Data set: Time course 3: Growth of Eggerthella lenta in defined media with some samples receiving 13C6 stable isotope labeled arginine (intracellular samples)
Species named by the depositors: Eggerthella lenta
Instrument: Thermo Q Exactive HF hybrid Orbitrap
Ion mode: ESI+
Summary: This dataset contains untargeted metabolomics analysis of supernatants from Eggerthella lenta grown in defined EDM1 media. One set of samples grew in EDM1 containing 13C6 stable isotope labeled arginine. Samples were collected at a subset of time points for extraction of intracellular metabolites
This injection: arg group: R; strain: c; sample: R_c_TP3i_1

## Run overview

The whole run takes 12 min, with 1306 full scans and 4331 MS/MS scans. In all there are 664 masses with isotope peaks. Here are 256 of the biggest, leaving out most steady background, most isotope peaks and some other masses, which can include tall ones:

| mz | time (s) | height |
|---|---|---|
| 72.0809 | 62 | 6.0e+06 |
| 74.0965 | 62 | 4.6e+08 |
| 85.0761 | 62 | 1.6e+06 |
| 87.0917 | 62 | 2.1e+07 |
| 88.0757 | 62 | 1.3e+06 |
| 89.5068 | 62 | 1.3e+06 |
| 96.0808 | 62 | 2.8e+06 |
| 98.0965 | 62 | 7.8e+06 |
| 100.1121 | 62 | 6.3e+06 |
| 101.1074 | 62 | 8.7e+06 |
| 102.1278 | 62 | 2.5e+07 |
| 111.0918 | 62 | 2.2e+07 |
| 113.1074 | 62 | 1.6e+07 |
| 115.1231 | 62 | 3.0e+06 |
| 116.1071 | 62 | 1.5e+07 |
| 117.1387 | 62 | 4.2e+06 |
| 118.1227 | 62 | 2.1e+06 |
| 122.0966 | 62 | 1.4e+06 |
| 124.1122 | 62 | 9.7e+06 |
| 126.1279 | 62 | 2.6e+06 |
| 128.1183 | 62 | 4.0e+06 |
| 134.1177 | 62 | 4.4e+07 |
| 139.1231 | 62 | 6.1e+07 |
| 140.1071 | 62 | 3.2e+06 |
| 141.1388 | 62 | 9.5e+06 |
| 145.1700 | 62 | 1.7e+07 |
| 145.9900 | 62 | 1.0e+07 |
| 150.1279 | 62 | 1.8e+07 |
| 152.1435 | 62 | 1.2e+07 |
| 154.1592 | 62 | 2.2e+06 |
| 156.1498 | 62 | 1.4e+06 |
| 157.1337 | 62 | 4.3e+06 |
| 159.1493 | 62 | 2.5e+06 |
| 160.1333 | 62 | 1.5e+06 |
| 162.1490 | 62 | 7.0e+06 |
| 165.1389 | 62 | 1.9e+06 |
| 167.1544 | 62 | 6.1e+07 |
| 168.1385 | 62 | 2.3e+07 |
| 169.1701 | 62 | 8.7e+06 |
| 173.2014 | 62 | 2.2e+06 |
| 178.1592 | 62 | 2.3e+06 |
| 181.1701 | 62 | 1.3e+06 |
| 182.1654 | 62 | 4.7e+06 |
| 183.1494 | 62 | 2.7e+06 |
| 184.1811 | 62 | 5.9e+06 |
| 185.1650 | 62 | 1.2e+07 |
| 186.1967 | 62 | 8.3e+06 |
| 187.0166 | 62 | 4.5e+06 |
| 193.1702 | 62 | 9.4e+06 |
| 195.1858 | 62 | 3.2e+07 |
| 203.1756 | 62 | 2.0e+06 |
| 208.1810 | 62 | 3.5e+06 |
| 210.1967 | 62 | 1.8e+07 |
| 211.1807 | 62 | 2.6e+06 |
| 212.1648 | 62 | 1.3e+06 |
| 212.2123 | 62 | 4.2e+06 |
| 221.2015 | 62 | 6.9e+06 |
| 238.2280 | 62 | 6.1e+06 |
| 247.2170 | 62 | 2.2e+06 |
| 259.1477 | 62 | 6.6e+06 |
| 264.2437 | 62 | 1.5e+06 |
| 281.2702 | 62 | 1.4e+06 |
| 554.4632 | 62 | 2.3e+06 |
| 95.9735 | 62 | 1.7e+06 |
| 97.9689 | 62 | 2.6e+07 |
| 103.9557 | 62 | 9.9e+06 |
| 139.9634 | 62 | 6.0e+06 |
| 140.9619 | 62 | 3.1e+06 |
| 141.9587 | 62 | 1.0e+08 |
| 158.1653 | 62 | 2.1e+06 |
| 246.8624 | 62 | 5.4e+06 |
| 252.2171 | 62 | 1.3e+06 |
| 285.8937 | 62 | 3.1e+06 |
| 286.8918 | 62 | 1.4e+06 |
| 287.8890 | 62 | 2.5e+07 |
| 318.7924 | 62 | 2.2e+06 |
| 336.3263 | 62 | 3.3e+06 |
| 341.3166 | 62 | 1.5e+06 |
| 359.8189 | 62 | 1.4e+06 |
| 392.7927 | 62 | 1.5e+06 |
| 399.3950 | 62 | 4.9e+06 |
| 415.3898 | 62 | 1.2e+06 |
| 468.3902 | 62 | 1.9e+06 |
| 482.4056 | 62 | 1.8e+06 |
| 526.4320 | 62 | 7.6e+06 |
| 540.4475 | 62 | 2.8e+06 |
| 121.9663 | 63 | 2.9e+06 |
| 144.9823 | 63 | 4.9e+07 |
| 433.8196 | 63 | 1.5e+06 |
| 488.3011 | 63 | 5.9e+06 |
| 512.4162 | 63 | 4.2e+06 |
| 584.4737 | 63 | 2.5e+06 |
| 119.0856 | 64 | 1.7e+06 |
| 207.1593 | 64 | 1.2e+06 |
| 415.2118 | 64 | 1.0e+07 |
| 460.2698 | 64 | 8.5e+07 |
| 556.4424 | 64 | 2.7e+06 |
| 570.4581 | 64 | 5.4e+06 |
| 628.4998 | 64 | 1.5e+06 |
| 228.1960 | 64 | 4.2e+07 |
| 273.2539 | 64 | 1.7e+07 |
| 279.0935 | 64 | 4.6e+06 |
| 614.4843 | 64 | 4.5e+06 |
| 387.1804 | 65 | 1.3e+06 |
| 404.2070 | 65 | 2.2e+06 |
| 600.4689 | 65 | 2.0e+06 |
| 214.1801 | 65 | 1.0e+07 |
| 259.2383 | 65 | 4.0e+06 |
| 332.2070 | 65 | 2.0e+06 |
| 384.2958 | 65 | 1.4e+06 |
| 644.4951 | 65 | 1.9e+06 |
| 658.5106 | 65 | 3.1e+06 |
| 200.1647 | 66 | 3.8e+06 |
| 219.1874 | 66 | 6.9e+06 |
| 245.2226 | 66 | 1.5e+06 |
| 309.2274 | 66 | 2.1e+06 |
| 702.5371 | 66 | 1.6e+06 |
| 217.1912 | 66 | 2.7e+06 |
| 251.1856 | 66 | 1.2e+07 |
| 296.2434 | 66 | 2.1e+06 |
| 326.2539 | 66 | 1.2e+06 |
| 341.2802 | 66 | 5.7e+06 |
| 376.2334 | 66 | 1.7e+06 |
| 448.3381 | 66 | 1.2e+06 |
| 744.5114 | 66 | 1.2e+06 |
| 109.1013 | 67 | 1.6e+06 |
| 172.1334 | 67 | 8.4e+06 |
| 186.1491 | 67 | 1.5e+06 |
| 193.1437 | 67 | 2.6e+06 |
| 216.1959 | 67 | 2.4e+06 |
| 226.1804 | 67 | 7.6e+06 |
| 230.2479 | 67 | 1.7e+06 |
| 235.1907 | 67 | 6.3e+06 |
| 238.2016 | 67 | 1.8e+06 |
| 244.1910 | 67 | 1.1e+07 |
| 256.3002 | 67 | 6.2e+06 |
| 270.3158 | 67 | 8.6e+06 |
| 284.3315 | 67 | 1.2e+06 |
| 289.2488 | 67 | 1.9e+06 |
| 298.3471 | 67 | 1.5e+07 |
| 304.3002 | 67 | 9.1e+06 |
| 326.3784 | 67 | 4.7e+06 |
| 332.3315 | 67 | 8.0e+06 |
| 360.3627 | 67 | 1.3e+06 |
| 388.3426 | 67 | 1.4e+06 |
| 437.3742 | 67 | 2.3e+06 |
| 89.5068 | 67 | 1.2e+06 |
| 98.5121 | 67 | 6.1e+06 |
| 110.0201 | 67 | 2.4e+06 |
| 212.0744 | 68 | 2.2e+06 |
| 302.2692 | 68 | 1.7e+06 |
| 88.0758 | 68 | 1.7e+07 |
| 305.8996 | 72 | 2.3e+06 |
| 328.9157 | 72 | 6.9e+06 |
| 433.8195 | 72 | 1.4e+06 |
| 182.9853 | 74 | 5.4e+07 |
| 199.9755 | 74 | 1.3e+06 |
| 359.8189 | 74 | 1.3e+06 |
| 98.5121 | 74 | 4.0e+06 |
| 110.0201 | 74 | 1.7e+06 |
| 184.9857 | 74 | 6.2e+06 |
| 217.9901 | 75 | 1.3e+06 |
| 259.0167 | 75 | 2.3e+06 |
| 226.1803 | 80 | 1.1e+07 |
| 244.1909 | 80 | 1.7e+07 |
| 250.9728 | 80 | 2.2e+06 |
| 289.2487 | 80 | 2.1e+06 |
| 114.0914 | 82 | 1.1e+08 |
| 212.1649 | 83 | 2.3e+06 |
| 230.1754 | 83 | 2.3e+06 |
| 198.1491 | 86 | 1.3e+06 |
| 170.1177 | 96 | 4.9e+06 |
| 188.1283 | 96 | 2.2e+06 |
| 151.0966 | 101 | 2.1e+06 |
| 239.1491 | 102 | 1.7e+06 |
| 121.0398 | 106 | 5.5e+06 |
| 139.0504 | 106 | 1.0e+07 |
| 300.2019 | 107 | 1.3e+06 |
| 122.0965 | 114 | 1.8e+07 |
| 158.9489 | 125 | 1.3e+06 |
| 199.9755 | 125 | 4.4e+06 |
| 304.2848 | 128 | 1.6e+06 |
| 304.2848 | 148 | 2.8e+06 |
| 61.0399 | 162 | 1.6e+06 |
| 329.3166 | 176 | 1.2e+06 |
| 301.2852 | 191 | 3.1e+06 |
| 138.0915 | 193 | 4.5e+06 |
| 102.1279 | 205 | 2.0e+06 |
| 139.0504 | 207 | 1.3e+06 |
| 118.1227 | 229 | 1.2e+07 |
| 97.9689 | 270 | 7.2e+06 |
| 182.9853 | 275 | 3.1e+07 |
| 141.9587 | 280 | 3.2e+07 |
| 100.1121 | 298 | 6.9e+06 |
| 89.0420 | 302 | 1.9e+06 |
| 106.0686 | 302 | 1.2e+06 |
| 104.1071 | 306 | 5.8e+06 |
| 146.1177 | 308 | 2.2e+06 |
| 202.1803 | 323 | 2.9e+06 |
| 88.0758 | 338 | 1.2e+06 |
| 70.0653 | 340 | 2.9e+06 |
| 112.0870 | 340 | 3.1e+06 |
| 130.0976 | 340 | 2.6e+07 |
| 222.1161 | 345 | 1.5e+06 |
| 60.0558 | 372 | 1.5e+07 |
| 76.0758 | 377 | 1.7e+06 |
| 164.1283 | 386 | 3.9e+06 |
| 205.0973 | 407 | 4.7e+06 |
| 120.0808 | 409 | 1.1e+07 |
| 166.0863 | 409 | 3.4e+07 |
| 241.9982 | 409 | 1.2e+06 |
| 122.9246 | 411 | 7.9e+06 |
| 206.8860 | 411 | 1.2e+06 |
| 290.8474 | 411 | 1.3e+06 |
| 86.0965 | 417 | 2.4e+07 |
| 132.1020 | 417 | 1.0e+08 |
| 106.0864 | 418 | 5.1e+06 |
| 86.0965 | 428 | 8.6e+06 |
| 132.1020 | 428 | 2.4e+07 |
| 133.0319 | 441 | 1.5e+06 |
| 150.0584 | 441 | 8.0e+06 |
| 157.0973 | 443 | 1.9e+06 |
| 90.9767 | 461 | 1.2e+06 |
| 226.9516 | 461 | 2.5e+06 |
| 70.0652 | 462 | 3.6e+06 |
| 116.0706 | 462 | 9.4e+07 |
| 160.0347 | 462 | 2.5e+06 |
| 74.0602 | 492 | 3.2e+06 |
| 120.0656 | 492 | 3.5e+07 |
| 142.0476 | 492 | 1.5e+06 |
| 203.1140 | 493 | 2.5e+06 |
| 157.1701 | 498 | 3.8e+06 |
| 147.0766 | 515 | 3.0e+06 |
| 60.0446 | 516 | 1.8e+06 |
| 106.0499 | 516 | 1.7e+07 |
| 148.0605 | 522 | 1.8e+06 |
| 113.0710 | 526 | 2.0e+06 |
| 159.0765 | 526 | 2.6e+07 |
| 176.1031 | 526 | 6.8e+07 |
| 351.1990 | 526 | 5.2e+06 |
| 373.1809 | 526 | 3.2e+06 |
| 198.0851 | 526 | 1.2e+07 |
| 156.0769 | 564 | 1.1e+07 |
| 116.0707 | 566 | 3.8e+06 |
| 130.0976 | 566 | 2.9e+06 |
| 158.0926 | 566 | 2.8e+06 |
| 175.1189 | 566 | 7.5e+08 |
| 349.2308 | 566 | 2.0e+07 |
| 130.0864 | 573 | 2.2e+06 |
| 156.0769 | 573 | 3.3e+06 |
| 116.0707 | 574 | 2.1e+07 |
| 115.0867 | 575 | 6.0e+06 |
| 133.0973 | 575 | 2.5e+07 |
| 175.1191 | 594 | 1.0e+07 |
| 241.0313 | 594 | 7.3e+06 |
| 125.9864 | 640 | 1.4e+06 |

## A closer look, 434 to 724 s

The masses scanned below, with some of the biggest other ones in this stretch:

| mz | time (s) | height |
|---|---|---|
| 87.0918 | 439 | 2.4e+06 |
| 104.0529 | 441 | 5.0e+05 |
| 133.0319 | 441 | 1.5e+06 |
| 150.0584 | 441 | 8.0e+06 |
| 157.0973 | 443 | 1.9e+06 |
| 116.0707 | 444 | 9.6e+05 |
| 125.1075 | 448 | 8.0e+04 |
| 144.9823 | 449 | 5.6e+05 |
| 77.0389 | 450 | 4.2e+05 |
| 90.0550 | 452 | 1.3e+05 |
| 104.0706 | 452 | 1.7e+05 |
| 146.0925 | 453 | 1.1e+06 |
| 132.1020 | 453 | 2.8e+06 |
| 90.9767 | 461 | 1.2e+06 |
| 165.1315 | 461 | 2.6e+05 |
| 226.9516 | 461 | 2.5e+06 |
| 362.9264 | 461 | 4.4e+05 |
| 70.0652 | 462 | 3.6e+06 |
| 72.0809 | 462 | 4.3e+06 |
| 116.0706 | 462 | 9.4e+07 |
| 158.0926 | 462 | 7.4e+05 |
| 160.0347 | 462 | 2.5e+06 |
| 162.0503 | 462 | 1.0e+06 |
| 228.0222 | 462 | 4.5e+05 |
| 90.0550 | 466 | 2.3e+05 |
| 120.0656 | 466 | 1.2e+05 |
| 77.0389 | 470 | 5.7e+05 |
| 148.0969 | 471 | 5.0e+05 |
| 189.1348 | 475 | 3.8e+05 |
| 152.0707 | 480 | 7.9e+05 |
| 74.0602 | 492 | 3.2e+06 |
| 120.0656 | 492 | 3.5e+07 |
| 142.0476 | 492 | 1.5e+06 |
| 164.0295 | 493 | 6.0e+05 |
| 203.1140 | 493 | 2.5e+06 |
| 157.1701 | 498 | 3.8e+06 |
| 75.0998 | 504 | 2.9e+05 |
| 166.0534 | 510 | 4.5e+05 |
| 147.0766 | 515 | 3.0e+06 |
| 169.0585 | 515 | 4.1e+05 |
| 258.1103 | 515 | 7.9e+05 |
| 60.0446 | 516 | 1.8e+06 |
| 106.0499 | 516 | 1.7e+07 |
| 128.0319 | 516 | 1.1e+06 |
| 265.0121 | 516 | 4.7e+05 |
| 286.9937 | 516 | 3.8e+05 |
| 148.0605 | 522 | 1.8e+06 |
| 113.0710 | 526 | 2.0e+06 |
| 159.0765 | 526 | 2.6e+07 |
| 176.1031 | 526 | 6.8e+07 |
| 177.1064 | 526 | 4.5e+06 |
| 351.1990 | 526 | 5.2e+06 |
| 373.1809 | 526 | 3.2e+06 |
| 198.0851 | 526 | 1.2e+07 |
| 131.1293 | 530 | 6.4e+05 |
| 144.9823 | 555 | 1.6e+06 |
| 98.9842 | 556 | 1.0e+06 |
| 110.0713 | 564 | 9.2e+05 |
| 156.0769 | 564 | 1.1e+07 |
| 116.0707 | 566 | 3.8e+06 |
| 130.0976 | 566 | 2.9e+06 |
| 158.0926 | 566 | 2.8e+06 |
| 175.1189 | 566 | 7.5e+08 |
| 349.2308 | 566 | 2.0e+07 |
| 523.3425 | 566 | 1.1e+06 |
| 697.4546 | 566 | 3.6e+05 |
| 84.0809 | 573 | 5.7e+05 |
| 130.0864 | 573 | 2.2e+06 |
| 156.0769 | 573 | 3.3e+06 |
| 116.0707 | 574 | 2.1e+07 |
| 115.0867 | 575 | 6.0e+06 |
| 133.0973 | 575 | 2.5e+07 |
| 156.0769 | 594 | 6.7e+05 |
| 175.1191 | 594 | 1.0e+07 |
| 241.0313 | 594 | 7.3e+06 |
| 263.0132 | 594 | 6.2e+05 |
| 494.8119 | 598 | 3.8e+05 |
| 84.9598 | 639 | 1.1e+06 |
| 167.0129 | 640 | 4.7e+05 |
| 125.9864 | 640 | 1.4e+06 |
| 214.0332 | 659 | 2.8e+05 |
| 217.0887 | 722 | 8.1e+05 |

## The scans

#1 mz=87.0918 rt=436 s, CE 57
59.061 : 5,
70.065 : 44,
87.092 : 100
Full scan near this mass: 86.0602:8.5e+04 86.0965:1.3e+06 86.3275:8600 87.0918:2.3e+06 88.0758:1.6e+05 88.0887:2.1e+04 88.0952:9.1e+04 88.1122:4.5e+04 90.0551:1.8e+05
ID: Composition C4H11N2+; not identified further. A better scan would help confirm this.
Peaks: 59.061 C2H7N2+ (C2H4 lost) | 70.065 C4H8N+ (NH3 lost) | 87.092 C4H11N2+ (precursor)
Chance of each structure for C4H10N2 [M+H]+: 3-iminobutan-2-amine, CC(=N)C(C)N 8% | 2-methylcyclopropane-1,1-diamine, CC1CC1(N)N 5% | other 87%

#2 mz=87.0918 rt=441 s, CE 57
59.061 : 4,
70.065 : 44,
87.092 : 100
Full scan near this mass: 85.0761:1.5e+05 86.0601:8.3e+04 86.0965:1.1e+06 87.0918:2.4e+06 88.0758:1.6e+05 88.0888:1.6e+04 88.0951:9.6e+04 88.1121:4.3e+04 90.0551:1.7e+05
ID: Ion C4H11N2+, likely [M+H]+ of C4H10N2; structure open.
Peaks: 59.061 C2H7N2+ (C2H4 lost) | 70.065 C4H8N+ (NH3 lost) | 87.092 C4H11N2+ (precursor)
Chance of each structure for C4H10N2 [M+H]+: 3-iminobutan-2-amine, CC(=N)C(C)N 11% | 2-methylcyclopropane-1,1-diamine, CC1CC1(N)N 5% | other 84%

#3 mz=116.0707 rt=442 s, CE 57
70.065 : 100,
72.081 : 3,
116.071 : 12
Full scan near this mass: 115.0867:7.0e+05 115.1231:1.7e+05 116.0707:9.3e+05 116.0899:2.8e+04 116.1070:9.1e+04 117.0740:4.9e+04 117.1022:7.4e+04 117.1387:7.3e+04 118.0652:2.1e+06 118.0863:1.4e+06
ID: Ion C5H10NO2+, likely [M+H]+ of C5H9NO2; structure open. Likely class: Carboxylic acids and derivatives.
Peaks: 70.065 C4H8N+ (CH2O2 lost) | 116.071 C5H10NO2+ (precursor)
Chance of each structure for C5H9NO2 [M+H]+: Proline, O=C(O)C1CCCN1 32% | other 68%

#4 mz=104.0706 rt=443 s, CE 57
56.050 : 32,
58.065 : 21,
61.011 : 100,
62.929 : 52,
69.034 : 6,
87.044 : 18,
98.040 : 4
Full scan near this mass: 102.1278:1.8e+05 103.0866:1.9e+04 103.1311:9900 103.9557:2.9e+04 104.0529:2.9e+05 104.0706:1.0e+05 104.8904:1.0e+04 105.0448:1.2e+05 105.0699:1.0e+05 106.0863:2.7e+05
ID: Ion C4H10NO2+, likely [M+H]+ of C4H9NO2; structure open. Some main peaks are unassigned, so the spectrum may be mixed. The spectrum may be mixed.

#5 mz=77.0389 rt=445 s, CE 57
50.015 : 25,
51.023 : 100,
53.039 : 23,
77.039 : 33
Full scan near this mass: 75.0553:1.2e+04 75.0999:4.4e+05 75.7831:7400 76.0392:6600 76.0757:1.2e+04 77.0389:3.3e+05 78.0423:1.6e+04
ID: Composition C6H5+; not identified further. Possibly formed in the source.
Peaks: 50.015 C4H2+• | 51.023 C4H3+ (C2H2 lost) | 77.039 C6H5+ (precursor)

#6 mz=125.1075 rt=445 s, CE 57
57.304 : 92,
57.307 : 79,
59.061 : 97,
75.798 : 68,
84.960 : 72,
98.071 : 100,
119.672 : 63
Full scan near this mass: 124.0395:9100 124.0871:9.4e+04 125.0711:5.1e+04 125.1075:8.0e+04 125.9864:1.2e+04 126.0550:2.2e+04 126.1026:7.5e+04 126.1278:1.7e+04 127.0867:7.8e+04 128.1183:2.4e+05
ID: Composition C7H13N2+; not identified further. A better scan would help confirm this. Some main peaks are unassigned, so the spectrum may be mixed.

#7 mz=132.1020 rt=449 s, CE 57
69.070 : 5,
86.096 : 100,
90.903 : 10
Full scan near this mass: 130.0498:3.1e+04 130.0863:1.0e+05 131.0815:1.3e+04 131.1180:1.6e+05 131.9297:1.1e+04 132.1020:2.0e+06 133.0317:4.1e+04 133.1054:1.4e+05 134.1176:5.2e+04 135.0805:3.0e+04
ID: Ion C6H14NO2+, likely [M+H]+ of C6H13NO2; structure open. Likely class: Carboxylic acids and derivatives.
Peaks: 69.070 C5H9+ (CH5NO2 lost) | 86.096 C5H12N+ (CH2O2 lost)
Chance of each structure for C6H13NO2 [M+H]+: Leucine, CC(C)CC(N)C(=O)O 32% | Isoleucine, CCC(C)C(N)C(=O)O 7% | other 61%

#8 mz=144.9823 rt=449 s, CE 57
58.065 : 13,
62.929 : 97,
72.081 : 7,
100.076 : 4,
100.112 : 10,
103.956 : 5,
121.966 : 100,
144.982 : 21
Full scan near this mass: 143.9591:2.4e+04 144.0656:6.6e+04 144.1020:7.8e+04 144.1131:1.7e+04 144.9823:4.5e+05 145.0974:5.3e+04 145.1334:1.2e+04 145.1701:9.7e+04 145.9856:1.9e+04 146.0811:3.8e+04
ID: Likely inorganic or metal-containing ion.

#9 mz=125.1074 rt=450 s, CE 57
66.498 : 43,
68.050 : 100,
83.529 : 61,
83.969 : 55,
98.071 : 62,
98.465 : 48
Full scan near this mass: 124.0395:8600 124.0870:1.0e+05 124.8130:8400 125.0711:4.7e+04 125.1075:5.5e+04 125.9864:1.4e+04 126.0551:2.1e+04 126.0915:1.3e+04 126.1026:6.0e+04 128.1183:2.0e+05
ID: Composition C7H13N2+; not identified further. Some main peaks are unassigned, so the spectrum may be mixed. The spectrum may be mixed.

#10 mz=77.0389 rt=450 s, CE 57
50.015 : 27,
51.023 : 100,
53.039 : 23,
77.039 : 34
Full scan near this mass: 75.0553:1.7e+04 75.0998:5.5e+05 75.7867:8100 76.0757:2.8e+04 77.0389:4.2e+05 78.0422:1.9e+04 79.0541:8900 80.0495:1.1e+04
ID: Composition C6H5+; not identified further. Possibly formed in the source.
Peaks: 50.015 C4H2+• | 51.023 C4H3+ (C2H2 lost) | 77.039 C6H5+ (precursor)

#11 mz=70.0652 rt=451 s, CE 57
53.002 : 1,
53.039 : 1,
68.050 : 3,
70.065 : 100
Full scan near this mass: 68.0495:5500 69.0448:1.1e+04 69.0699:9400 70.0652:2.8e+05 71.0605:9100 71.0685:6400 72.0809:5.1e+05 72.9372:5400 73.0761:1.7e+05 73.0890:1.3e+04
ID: Composition C4H8N+; not identified further.

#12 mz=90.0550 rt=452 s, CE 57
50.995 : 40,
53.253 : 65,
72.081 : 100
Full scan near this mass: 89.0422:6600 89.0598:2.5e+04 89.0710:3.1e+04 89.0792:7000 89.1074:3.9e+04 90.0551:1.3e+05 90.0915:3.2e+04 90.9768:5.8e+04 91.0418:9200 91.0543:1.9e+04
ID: Composition C3H8NO2+; not identified further. A better scan would help confirm this. Some main peaks are unassigned, so the spectrum may be mixed.

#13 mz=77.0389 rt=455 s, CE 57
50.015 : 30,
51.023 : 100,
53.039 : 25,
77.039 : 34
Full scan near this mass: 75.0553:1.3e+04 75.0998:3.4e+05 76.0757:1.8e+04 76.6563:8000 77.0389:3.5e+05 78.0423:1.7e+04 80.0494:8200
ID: Composition C6H5+; not identified further. Possibly formed in the source.
Peaks: 50.015 C4H2+• | 51.023 C4H3+ (C2H2 lost) | 77.039 C6H5+ (precursor)

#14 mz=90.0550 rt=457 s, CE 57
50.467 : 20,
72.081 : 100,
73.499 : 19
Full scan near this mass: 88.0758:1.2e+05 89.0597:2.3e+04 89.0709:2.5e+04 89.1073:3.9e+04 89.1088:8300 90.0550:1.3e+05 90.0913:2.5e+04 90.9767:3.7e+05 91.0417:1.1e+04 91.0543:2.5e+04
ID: Composition C3H8NO2+; not identified further. A better scan would help confirm this. Some main peaks are unassigned, so the spectrum may be mixed.

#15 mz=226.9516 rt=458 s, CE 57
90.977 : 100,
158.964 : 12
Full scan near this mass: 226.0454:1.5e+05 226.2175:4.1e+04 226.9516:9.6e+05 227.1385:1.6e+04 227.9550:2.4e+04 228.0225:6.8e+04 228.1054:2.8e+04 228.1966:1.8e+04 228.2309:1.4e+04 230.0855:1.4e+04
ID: Likely salt cluster ion. A better scan would help confirm this.

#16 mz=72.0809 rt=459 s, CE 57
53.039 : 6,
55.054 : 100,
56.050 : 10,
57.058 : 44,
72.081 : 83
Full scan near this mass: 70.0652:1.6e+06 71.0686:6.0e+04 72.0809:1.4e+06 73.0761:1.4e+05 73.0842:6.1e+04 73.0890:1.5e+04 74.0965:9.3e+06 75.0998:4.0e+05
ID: Ion C4H10N+, likely [M+H]+ of C4H9N; structure open.
Peaks: 55.054 C4H7+ (NH3 lost) | 56.050 C3H6N+ (CH4 lost) | 72.081 C4H10N+ (precursor)
Chance of each structure: Pyrrolidine, C1CCNC1 as [M+H]+ 42% | 1-amino-2-methylpropan-2-ol, CC(C)(O)CN as [M+H-H2O]+ 5% | other 53%

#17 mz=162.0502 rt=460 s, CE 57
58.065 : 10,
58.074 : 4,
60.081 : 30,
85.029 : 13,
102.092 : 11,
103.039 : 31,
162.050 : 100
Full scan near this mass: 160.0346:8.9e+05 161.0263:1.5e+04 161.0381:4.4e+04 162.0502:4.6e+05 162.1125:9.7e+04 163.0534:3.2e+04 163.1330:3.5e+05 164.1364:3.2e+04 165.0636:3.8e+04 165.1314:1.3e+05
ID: Fragments with one fitting formula: 103.039 C4H7O3+. No formula scored well. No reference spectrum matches.

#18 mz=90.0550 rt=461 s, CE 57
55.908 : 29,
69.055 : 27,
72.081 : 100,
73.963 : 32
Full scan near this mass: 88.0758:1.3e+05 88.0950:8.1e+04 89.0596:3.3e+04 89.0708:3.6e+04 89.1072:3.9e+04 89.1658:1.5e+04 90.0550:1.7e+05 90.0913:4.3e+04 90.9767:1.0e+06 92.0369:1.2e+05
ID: Best ion formula, uncertain: C3H8NO2+. Some main peaks are unassigned, so the spectrum may be mixed.

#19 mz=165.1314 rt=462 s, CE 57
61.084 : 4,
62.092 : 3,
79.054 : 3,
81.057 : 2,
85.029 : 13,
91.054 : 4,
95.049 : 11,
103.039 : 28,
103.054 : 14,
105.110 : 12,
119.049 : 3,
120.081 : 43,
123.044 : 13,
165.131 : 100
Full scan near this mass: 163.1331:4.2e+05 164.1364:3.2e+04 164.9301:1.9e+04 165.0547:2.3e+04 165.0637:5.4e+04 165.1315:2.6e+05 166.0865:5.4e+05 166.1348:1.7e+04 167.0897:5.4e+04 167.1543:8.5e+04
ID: Neutral losses: C2H4O2 to 105.110. No formula scored well. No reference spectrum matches.

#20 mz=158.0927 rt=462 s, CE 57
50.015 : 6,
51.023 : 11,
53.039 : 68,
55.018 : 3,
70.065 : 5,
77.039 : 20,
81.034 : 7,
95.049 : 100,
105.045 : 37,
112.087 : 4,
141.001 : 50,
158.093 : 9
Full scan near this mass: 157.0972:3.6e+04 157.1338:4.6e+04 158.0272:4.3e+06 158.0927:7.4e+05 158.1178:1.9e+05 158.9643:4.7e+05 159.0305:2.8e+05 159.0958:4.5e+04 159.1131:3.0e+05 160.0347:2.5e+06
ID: Ion C6H12N3O2+, likely [M+H]+ of C6H11N3O2; structure open. The spectrum may be mixed.

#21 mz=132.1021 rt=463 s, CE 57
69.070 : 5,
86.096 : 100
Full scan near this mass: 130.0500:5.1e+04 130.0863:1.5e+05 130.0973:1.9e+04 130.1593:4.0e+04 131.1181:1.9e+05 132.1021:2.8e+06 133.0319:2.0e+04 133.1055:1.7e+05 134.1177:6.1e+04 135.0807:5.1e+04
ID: [M+H]+ of C6H13NO2; a weak lead is Leucine, CC(C)CC(N)C(=O)O or something close to it. Likely class: Carboxylic acids and derivatives.
Peaks: 69.070 C5H9+ (CH5NO2 lost) | 86.096 C5H12N+ (CH2O2 lost)

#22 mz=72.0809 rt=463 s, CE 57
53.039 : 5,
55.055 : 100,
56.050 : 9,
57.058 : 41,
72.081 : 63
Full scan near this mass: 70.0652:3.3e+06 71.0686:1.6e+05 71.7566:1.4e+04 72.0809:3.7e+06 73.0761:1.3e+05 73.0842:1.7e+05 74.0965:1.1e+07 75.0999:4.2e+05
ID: Ion C4H10N+, likely [M+H]+ of C4H9N; structure open.
Peaks: 55.055 C4H7+ (NH3 lost) | 56.050 C3H6N+ (CH4 lost) | 72.081 C4H10N+ (precursor)
Chance of each structure: Pyrrolidine, C1CCNC1 as [M+H]+ 42% | 1-amino-2-methylpropan-2-ol, CC(C)(O)CN as [M+H-H2O]+ 5% | other 53%

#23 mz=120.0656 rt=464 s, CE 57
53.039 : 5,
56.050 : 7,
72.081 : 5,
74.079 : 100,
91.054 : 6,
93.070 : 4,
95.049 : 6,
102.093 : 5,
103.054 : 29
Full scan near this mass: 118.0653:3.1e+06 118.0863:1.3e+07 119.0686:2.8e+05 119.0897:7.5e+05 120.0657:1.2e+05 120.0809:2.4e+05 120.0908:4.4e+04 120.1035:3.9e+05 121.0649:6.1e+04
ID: Composition C4H10NO3+; not identified further. Some main peaks are unassigned, so the spectrum may be mixed. The spectrum may be mixed.

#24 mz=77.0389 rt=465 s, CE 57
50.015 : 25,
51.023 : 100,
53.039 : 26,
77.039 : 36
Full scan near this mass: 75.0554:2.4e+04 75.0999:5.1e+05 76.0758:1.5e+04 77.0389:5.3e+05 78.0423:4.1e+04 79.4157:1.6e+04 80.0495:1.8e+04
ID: Composition C6H5+; not identified further. Possibly formed in the source.
Peaks: 50.015 C4H2+• | 51.023 C4H3+ (C2H2 lost) | 77.039 C6H5+ (precursor)

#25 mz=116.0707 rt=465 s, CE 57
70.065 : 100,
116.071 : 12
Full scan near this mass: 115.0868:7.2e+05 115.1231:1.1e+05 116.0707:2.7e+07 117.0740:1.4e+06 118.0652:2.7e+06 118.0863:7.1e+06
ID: Likely Proline, O=C(O)C1CCCN1 (C5H9NO2, [M+H]+). Likely class: Carboxylic acids and derivatives. A better scan would help confirm this.
Peaks: 70.065 C4H8N+ pyrrolinium (proline/pyrrolidine immonium) | 116.071 C5H10NO2+ (precursor)
Chance of each structure for C5H9NO2 [M+H]+: Proline, O=C(O)C1CCCN1 86% | other 14%

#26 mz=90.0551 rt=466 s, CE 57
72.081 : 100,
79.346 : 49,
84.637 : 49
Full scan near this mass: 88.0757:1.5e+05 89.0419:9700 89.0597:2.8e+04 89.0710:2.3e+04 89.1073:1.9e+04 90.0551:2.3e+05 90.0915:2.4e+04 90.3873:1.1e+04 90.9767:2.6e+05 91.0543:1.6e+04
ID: Composition C3H8NO2+; not identified further. A better scan would help confirm this. Some main peaks are unassigned, so the spectrum may be mixed.

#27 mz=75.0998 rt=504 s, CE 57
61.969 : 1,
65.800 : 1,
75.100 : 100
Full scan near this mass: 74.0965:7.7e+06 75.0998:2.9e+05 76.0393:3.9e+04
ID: Best ion formula, uncertain: C4H12N+. What was isolated is the M+1 isotope of that ion.

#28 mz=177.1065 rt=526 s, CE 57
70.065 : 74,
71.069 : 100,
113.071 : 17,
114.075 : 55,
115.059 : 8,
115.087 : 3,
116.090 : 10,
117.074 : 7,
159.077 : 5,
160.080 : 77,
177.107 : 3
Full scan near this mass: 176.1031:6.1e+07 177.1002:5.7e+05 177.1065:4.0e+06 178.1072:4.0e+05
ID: Composition C6H14N3O3+; not identified further. What was isolated is the M+1 isotope of that ion.

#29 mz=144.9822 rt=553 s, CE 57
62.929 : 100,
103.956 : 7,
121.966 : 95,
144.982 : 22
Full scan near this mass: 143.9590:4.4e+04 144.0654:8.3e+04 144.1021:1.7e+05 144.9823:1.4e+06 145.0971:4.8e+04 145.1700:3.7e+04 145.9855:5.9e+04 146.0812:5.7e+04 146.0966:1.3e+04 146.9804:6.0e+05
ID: Likely inorganic or metal-containing ion.

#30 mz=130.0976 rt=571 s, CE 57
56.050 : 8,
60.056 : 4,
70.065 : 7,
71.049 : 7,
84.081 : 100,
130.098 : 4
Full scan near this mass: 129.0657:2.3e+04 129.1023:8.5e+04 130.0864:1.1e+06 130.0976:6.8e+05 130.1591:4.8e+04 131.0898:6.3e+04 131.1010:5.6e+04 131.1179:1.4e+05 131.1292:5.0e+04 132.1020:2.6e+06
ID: Composition C5H12N3O+; not identified further. Possibly formed in the source. The spectrum may be mixed.

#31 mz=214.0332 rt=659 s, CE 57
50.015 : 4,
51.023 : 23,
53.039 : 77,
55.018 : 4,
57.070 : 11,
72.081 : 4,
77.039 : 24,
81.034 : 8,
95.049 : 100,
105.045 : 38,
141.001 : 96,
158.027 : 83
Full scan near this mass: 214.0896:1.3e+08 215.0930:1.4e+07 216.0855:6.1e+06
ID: Fragments with one fitting formula: 81.034 C5H5O+, 53.039 C4H5+, 51.023 C4H3+. Tentative formulas, best first: C9H9FNO2S+, score 0.10. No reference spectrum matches. The spectrum may be mixed.

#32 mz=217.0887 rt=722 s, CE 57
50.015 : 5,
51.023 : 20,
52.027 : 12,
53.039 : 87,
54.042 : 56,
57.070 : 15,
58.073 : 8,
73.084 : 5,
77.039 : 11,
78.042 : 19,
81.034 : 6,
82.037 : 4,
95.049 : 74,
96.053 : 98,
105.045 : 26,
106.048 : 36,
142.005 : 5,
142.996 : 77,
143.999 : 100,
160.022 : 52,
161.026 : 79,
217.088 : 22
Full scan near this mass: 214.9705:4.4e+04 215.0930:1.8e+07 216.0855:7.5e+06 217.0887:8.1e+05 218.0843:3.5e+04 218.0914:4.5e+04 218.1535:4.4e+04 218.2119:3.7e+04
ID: Probably not a sample metabolite as such: magnesium adduct ion, MgC4H16N3O4Na+.

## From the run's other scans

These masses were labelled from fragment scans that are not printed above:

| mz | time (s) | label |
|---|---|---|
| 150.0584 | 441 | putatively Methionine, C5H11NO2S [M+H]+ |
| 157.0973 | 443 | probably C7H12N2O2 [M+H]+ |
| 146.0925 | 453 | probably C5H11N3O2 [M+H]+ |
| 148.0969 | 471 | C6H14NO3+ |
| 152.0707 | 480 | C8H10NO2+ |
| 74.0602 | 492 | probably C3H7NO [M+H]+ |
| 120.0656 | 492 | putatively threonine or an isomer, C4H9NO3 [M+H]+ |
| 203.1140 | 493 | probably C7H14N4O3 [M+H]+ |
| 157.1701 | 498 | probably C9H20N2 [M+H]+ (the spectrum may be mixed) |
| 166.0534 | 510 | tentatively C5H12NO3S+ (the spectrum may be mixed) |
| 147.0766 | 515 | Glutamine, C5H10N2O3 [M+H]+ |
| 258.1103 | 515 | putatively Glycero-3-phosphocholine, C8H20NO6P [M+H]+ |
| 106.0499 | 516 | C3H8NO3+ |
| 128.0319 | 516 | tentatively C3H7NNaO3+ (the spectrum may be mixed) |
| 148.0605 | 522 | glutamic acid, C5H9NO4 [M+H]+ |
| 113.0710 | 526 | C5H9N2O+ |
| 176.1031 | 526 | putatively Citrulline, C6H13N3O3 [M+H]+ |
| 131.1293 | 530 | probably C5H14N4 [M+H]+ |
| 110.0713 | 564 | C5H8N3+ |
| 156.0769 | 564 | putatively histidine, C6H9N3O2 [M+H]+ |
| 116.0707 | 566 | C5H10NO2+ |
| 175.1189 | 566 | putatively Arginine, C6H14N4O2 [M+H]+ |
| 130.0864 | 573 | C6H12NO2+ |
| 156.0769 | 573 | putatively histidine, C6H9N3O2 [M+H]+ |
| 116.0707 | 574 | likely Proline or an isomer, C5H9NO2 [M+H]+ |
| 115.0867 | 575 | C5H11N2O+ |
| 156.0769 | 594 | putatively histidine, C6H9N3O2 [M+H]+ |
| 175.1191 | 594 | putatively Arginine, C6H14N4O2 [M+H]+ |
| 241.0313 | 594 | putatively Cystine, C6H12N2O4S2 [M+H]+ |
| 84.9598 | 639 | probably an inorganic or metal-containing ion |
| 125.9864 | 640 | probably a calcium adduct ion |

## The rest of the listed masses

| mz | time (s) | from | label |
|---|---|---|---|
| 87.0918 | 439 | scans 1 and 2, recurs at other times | probably C4H10N2 [M+H]+ (perhaps background, or a peak's tail) |
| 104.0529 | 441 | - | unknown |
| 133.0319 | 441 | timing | probably [M+H-NH3]+ of the molecule that gives 150.0584 (putatively Methionine) |
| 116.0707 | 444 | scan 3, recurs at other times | probably C5H9NO2 [M+H]+ (perhaps background, or a peak's tail) |
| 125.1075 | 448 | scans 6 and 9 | probably C7H13N2+ (the spectrum may be mixed) |
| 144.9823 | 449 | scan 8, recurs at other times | probably an inorganic or metal-containing ion (perhaps background, or a peak's tail) |
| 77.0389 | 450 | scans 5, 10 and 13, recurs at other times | C6H5+ (perhaps background, or a peak's tail) |
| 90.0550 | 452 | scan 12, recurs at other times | probably C3H8NO2+ (the spectrum may be mixed) (perhaps background, or a peak's tail) |
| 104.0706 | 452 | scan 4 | probably C4H9NO2 [M+H]+ (the spectrum may be mixed) |
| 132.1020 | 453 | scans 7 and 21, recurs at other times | tentatively Leucine or an isomer, C6H13NO2 [M+H]+ (perhaps background, or a peak's tail) |
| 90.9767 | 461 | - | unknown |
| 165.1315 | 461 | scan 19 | unknown |
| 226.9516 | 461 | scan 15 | probably a salt cluster ion |
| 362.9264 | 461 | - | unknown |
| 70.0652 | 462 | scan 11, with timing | C4H8N+, probably an in-source fragment of the molecule that gives 116.0706 (likely Proline) |
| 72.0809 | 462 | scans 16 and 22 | probably C4H9N [M+H]+ |
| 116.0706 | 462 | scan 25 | likely Proline, C5H9NO2 [M+H]+ |
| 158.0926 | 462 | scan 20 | probably C6H11N3O2 [M+H]+ (the spectrum may be mixed) |
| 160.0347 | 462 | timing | probably [M+2Na-H]+ of the molecule that gives 116.0706 (likely Proline) |
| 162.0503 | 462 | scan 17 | unknown |
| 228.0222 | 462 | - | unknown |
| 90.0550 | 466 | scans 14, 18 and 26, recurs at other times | probably C3H8NO2+ (the spectrum may be mixed) (perhaps background, or a peak's tail) |
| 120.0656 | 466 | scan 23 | probably C4H10NO3+ (the spectrum may be mixed) |
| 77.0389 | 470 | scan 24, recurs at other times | C6H5+ (perhaps background, or a peak's tail) |
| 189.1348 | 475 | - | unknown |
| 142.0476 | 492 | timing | probably [M+Na]+ of the molecule that gives 120.0656 (putatively threonine or an isomer) |
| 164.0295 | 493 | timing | probably [M+2Na-H]+ of the molecule that gives 120.0656 (putatively threonine or an isomer) |
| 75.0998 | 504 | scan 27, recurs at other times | perhaps an isotope peak of C4H12N+ (perhaps background, or a peak's tail) |
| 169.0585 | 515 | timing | probably [M+Na]+ of the molecule that gives 147.0766 (Glutamine) |
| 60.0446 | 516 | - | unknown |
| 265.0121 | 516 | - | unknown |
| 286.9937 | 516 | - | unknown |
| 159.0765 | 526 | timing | probably [M+H-NH3]+ of the molecule that gives 176.1031 (putatively Citrulline) |
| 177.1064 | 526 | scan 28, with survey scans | probably an isotope peak of 176.1031 |
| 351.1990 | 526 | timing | probably [2M+H]+ of the molecule that gives 176.1031 (putatively Citrulline) |
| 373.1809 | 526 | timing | probably [2M+Na]+ of the molecule that gives 176.1031 (putatively Citrulline) |
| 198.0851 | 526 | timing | probably [M+Na]+ of the molecule that gives 176.1031 (putatively Citrulline) |
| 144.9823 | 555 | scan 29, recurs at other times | probably an inorganic or metal-containing ion (perhaps background, or a peak's tail) |
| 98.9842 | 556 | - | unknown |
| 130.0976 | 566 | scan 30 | probably C5H12N3O+ (the spectrum may be mixed) |
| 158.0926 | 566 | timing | probably [M+H-NH3]+ of the molecule that gives 175.1189 (putatively Arginine) |
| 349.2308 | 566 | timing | probably [2M+H]+ of the molecule that gives 175.1189 (putatively Arginine) |
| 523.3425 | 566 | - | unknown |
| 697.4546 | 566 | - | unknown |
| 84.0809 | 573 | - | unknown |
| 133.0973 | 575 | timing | probably [M+NH4]+ of the molecule that gives 116.0707 (likely Proline or an isomer) |
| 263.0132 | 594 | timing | probably [M+Na]+ of the molecule that gives 241.0313 (putatively Cystine) |
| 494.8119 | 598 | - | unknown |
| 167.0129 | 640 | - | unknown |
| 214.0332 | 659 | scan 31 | unknown |
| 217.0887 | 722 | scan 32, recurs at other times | probably a magnesium adduct ion (perhaps background, or a peak's tail) |

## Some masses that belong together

- At 441 s, 2 masses probably come from one molecule, putatively Methionine (C5H11NO2S): 150.0584 [M+H]+ and 133.0319 [M+H-NH3]+.
- At 462 s, 3 masses probably come from one molecule, likely Proline (C5H9NO2): 116.0706 [M+H]+, 160.0347 [M+2Na-H]+ and 70.0652 fragment.
- At 492 s, 3 masses probably come from one molecule, putatively threonine or an isomer (C4H9NO3): 120.0656 [M+H]+, 142.0476 [M+Na]+ and 164.0295 [M+2Na-H]+.
- At 515 s, 2 masses probably come from one molecule, Glutamine (C5H10N2O3): 147.0766 [M+H]+ and 169.0585 [M+Na]+.
- At 526 s, 5 masses probably come from one molecule, putatively Citrulline (C6H13N3O3): 176.1031 [M+H]+, 198.0851 [M+Na]+, 351.1990 [2M+H]+, 373.1809 [2M+Na]+ and 159.0765 [M+H-NH3]+.
- At 566 s, 3 masses probably come from one molecule, putatively Arginine (C6H14N4O2): 175.1189 [M+H]+, 349.2308 [2M+H]+ and 158.0926 [M+H-NH3]+.
- At 574 s, 2 masses probably come from one molecule, likely Proline or an isomer (C5H9NO2): 116.0707 [M+H]+ and 133.0973 [M+NH4]+.
- At 594 s, 2 masses probably come from one molecule, putatively Cystine (C6H12N2O4S2): 241.0313 [M+H]+ and 263.0132 [M+Na]+.